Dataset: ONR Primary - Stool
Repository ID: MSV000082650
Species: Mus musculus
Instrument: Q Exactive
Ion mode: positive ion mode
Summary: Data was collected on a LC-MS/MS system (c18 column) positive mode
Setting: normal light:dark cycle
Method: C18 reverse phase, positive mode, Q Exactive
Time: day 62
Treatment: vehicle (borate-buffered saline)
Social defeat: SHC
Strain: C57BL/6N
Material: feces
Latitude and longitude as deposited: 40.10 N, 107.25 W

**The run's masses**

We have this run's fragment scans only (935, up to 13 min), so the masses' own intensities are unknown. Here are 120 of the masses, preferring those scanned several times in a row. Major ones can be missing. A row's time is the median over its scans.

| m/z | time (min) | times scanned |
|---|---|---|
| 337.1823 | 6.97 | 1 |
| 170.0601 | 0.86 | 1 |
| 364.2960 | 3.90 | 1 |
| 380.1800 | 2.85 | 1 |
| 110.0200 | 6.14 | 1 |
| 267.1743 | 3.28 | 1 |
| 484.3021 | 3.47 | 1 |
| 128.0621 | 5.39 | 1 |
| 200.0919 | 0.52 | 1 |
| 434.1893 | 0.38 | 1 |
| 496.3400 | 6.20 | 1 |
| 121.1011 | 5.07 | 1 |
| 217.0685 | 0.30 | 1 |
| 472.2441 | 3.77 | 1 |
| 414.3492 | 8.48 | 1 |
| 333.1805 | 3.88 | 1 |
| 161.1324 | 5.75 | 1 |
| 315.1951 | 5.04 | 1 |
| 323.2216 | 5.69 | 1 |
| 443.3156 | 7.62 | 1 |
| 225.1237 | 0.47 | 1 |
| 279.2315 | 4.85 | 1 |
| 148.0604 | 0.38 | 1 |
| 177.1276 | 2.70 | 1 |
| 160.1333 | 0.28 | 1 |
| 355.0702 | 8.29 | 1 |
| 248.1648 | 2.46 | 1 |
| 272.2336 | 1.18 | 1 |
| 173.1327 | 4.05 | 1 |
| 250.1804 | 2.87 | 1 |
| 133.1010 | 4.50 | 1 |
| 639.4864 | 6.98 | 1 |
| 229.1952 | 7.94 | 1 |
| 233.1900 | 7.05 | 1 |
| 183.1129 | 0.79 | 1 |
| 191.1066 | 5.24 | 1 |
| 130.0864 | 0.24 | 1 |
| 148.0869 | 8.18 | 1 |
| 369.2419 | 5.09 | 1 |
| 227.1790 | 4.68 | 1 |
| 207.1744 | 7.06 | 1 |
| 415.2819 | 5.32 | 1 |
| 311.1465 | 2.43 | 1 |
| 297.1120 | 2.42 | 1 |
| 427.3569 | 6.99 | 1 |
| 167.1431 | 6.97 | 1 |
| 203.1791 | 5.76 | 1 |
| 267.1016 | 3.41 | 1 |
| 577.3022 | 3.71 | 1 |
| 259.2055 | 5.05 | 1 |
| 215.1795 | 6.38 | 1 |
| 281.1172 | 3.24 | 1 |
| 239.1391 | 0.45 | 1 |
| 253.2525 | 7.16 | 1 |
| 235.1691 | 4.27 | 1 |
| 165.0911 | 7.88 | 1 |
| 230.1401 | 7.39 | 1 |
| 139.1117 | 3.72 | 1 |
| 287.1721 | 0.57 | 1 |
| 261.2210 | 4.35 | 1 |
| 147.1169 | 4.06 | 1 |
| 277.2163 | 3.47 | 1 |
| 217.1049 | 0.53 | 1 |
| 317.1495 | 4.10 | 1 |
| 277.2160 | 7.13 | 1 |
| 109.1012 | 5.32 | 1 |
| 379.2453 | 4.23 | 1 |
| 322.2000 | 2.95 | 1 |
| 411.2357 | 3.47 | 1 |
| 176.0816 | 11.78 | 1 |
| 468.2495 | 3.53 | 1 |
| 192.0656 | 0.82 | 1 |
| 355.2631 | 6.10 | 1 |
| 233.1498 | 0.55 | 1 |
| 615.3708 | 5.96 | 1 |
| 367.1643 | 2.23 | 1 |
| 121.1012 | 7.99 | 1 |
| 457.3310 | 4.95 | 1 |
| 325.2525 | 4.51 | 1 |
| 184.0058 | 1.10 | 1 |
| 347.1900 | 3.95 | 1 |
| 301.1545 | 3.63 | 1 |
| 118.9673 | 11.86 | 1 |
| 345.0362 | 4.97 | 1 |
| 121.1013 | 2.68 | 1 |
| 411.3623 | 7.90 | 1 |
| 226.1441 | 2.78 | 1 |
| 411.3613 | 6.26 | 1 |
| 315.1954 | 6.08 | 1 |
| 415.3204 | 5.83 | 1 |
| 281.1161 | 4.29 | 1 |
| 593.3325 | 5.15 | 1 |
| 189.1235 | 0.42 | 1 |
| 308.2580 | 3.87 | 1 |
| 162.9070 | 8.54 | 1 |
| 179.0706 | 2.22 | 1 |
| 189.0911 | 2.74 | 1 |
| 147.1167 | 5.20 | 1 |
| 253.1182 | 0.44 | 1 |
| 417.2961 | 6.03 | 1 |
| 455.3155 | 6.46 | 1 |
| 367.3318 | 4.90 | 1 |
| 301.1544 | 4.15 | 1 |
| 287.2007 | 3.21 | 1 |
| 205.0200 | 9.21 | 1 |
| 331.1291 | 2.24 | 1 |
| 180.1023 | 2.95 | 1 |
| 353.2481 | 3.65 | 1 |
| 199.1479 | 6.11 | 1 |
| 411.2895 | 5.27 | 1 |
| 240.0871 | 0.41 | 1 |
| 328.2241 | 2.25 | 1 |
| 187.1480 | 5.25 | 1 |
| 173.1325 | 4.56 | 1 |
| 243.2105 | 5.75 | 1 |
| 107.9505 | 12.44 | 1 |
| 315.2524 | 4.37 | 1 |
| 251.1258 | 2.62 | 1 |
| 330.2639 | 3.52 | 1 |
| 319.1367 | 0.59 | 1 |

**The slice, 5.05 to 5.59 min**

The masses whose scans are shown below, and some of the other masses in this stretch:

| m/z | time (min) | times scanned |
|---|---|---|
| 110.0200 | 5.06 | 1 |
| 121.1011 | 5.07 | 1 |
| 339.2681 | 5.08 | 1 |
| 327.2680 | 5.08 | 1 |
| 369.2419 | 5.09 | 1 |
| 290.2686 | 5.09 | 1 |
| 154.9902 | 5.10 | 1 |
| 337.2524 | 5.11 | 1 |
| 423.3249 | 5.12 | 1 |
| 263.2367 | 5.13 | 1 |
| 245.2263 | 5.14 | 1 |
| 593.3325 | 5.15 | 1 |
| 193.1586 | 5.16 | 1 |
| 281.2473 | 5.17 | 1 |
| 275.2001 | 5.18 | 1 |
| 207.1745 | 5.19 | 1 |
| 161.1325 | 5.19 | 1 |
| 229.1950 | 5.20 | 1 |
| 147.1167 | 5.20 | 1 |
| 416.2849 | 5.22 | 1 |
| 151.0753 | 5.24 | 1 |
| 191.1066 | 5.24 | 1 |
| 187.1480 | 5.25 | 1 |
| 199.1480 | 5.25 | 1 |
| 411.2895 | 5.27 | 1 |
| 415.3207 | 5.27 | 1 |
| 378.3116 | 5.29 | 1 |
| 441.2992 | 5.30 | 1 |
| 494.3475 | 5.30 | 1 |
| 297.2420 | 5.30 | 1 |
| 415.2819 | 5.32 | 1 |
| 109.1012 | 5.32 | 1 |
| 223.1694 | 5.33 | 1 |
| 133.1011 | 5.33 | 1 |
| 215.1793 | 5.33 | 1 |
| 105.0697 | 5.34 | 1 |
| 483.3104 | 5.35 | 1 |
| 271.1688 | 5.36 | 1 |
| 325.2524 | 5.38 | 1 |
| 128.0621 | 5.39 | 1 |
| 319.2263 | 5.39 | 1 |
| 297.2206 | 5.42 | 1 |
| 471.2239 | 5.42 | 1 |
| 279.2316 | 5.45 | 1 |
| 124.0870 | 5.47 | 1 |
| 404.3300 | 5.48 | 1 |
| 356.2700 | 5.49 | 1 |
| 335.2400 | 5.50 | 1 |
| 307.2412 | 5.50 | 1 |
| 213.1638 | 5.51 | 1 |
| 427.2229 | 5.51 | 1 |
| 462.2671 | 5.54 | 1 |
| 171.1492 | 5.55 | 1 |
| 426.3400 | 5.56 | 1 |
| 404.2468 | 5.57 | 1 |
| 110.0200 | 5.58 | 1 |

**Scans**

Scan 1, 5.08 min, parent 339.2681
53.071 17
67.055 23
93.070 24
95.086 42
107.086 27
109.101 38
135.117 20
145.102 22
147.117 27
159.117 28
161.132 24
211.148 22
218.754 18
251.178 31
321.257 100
The ion is C24H35O+. (p = 0.97)

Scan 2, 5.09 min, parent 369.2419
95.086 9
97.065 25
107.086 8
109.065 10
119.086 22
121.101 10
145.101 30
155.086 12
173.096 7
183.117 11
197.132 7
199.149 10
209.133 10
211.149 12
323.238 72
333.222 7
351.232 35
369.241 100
The ion is C24H33O3+. (p = 1.00)

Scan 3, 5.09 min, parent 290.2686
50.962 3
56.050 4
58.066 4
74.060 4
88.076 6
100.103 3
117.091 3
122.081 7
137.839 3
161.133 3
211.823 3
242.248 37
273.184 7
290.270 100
Ion C16H36NO3+, likely [M+H]+ of C16H35NO3; structure open. (p = 0.79)

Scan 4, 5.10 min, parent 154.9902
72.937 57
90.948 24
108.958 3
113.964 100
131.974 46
Likely inorganic or metal-containing ion. (p = 0.80)

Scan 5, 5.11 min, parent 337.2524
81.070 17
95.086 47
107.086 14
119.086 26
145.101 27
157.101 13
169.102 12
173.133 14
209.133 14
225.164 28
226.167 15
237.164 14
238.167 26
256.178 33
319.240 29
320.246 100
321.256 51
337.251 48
Tentative composition C24H33O+. A better scan would help confirm this. (p = 0.89)

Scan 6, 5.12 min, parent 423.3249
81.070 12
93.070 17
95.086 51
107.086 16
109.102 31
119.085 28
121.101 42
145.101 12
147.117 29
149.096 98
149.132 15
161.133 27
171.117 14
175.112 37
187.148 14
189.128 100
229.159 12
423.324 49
Tentative composition C29H43O2+. (p = 0.84)

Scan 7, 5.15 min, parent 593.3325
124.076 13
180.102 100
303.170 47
Tentatively Urobilinogen, CCC1=C(C)C(Cc2[nH]c(Cc3[nH]c(CC4NC(=O)C(C)=C4CC)c(C)c3CCC(=O)O)c(CCC(=O)O)c2C)NC1=O (C33H44N4O6, [M+H]+). (p = 0.70). Likely class: Tetrapyrroles and derivatives.
Candidates for C33H44N4O6 [M+H]+, with the chance of each:
- Urobilinogen, CCC1=C(C)C(Cc2[nH]c(Cc3[nH]c(CC4NC(=O)C(C)=C4CC)c(C)c3CCC(=O)O)c(CCC(=O)O)c2C)NC1=O 0.70
- CCC1=C(C)C(Cc2[nH]c(Cc3[nH]c(CC4NC(=O)C(CC)=C4C)c(C)c3CCC(=O)O)c(CCC(=O)O)c2C)NC1=O 0.06
- other 0.24

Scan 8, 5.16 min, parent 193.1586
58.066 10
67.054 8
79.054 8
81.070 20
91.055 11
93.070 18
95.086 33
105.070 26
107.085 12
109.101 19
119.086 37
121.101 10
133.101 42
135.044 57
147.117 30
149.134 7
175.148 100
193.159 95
Mass differences fit H2O to 175.148, C2H6O to 147.117. Ion C13H21O+, likely [M+H]+ of C13H20O; structure open. (p = 0.80)

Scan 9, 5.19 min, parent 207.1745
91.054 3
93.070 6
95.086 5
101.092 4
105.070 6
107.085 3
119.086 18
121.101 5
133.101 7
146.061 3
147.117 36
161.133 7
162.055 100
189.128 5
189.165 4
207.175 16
The ion is C14H23O+. Some main peaks are unassigned, so the spectrum may be mixed.

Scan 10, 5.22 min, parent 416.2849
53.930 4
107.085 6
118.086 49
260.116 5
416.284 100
Tentative composition C24H40NaO4+. The selected precursor is its M+1 isotope peak.

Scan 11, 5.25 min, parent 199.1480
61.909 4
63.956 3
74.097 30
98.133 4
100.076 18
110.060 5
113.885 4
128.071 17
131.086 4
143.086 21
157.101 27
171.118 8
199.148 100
Mass differences fit C2H4 to 171.118, C3H6 to 157.101, C4H8 to 143.086, C5H8 to 131.086. The ion is C15H19+. A better scan would help confirm this.

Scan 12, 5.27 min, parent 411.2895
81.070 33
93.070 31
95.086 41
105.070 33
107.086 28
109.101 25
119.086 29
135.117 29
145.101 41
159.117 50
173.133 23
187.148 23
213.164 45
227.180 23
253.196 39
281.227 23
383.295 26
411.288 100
The ion is C27H39O3+. (p = 1.00)

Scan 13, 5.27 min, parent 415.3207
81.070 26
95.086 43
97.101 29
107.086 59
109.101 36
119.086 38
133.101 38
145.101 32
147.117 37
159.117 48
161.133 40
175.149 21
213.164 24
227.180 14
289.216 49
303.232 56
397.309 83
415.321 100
Level 3: related to the [M+H-2H2O]+ ion of Latimerol, CC(CCCC(CO)CO)C1CCC2C3C(O)CC4CC(O)CCC4(C)C3CC(O)C12C, with -H2 (-2.0157 Da). That gives C27H43O3+. Treat the relationship as a lead only.

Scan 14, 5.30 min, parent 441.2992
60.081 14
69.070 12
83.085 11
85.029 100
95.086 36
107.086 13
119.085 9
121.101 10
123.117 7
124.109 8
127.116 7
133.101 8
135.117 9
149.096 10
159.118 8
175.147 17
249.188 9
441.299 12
Ion C28H41O4+, likely [M+H]+ of C28H40O4; structure open. A better scan would help confirm this. (p = 0.77)

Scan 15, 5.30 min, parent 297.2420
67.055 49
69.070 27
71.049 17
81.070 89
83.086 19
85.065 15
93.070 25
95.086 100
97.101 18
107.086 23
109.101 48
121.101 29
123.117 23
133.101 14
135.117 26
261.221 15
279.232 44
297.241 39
Mass differences fit H2O to 279.232, 2 H2O to 261.221. Tentatively the lipid FA 18:1;O2 (C18H34O4, [M+H-H2O]+). (p = 0.55)

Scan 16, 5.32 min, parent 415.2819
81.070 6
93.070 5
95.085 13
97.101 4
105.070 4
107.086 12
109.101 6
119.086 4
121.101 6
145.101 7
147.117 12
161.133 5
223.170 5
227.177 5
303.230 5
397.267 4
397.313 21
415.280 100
The ion is C24H40NaO4+. (p = 1.00) Likely class: Steroids and steroid derivatives.

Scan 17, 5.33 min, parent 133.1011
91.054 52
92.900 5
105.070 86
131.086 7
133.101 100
The ion is C10H13+. (p = 1.00)

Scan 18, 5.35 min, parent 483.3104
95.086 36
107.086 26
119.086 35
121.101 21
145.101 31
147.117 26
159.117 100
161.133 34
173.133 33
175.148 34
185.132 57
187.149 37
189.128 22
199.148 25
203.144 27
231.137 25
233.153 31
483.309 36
The ion is C30H43O5+. (p = 0.99)

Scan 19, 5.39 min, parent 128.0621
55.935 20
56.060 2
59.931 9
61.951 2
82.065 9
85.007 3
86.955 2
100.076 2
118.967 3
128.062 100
Likely inorganic or metal-containing ion. (p = 0.80)

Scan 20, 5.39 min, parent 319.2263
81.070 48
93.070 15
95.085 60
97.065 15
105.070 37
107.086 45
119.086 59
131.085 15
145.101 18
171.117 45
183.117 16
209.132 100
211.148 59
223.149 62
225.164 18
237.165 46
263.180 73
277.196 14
Ion C20H31O3+, likely [M+H]+ of C20H30O3; structure open. (p = 0.85)

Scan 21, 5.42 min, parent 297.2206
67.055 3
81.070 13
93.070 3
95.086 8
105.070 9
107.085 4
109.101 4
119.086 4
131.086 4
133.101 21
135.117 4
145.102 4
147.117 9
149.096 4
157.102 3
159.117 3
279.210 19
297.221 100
Mass differences fit H2O to 279.210. Tentative composition C21H29O+. (p = 0.77).
Candidates for C21H28O [M+H]+, with the chance of each:
- C#CC1(O)CCC2C3CC=C4C=CCCC4C3CCC21CC 0.11
- other 0.89

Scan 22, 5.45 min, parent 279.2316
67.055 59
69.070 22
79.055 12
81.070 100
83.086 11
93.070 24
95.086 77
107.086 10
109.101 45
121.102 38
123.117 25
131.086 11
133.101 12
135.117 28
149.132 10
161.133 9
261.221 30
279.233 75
The ion is C18H31O2+. (p = 1.00)

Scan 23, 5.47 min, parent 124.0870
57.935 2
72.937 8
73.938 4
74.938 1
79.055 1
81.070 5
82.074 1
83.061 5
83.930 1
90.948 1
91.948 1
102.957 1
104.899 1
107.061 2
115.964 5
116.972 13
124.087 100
Mass differences fit NH3 to 107.061. The ion is C6H10N3+.

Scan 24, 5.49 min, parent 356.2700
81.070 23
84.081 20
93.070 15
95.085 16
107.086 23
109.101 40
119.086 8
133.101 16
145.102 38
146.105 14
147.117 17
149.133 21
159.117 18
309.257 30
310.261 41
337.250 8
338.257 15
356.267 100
Fragments with one fitting formula: 149.133 C11H17+, 145.102 C11H13+, 109.101 C8H13+, 107.086 C8H11+, 81.070 C6H9+.

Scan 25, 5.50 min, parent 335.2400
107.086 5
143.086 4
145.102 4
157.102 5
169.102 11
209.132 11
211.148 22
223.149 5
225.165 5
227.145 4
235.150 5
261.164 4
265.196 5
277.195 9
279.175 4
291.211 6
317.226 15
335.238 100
Fragments with one fitting formula: 145.102 C11H13+, 107.086 C8H11+.

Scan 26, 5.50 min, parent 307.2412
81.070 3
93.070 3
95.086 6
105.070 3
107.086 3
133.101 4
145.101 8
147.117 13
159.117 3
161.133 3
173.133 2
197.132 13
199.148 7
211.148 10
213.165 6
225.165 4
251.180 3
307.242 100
Mass differences fit C4H8 to 251.180. Fragments with one fitting formula: 147.117 C11H15+, 145.101 C11H13+, 133.101 C10H13+, 105.070 C8H9+, 95.086 C7H11+. Ranked ion formulas (unconfirmed): C23H31+, score 0.70.

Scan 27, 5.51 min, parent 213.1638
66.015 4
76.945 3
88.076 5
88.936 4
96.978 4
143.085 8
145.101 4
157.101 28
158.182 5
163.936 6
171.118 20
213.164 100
The ion is C16H21+. (p = 0.99)

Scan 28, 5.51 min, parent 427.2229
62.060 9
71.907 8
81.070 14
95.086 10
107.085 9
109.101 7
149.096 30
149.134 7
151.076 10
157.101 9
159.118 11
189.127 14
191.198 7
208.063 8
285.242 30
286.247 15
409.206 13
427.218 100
Fragments with one fitting formula: 157.101 C12H13+, 151.076 C9H11O2+, 149.096 C10H13O+, 95.086 C7H11+, 81.070 C6H9+.

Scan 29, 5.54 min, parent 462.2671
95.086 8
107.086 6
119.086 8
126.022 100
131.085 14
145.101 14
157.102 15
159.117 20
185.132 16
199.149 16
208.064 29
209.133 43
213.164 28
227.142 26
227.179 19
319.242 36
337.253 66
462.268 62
Tentative composition C26H40NO4S+. (p = 0.64)

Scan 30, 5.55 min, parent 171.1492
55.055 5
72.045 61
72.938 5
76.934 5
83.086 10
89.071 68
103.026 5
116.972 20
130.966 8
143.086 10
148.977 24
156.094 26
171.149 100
Tentatively 3-Cyclohexyl-1,1-dimethylurea, CN(C)C(=O)NC1CCCCC1 (C9H18N2O, [M+H]+). (p = 0.54).
Candidates for C9H18N2O [M+H]+, with the chance of each:
- 3-Cyclohexyl-1,1-dimethylurea, CN(C)C(=O)NC1CCCCC1 0.54
- other 0.46

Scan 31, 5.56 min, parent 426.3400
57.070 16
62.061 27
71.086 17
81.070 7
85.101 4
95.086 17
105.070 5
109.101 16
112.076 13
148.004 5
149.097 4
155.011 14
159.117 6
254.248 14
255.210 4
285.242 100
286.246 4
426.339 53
Fragments with one fitting formula: 109.101 C8H13+, 95.086 C7H11+, 71.086 C5H11+, 62.061 C2H8NO+, 57.070 C4H9+.

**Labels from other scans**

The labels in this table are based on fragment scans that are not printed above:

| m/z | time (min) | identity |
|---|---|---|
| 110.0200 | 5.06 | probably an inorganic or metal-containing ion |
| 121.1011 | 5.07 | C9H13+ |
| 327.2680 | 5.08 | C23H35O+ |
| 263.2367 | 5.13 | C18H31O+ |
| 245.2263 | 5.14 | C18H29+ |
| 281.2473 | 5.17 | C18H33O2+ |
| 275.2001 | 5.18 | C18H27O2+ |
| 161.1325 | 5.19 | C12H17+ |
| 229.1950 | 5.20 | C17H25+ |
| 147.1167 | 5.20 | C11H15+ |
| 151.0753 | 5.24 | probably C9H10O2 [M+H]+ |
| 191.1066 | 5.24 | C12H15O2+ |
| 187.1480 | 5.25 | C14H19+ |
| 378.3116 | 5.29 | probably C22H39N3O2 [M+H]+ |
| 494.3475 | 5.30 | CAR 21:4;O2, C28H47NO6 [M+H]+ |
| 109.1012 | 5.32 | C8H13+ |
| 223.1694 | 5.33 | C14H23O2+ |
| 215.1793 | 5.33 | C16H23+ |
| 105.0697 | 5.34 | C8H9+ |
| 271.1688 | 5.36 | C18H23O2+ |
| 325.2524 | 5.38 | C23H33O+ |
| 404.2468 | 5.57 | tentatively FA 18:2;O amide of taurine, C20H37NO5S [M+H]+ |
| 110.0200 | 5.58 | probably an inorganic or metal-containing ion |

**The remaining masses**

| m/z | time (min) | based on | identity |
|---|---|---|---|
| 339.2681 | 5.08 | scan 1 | C24H35O+ |
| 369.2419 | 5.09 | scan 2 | C24H33O3+ |
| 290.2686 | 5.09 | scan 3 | probably C16H35NO3 [M+H]+ |
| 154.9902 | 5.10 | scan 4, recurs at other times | probably an inorganic or metal-containing ion (perhaps background, or a peak's tail) |
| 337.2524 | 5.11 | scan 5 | tentatively C24H33O+ |
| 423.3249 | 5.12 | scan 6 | tentatively C29H43O2+ |
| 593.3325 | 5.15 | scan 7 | tentatively Urobilinogen, C33H44N4O6 [M+H]+ |
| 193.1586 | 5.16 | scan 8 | probably C13H20O [M+H]+ |
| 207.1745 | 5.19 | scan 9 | probably C14H23O+ (the spectrum may be mixed) |
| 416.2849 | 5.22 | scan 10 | perhaps an isotope peak of C24H40NaO4+ |
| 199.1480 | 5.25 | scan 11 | probably C15H19+ |
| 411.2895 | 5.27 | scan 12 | C27H39O3+ |
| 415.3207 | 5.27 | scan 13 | C27H43O3+ |
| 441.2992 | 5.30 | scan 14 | probably C28H40O4 [M+H]+ |
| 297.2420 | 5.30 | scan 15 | tentatively FA 18:1;O2, C18H34O4 [M+H-H2O]+ |
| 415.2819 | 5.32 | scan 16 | C24H40NaO4+ |
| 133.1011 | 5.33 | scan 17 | C10H13+ |
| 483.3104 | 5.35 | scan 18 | C30H43O5+ |
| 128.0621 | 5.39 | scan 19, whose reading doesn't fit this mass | unknown |
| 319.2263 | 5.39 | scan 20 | probably C20H30O3 [M+H]+ |
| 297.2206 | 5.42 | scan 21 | tentatively C21H29O+ |
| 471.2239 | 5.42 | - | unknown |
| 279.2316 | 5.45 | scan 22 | C18H31O2+ |
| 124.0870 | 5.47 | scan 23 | probably C6H10N3+ |
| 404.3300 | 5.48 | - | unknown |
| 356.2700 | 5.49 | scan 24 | unknown |
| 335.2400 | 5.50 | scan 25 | unknown |
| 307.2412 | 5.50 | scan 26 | unknown |
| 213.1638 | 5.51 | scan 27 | C16H21+ |
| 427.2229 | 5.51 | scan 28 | unknown |
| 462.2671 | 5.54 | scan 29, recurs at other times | tentatively C26H40NO4S+ (perhaps background, or a peak's tail) |
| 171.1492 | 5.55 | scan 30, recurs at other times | tentatively 3-Cyclohexyl-1,1-dimethylurea, C9H18N2O [M+H]+ (perhaps background, or a peak's tail) |
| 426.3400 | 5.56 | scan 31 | unknown |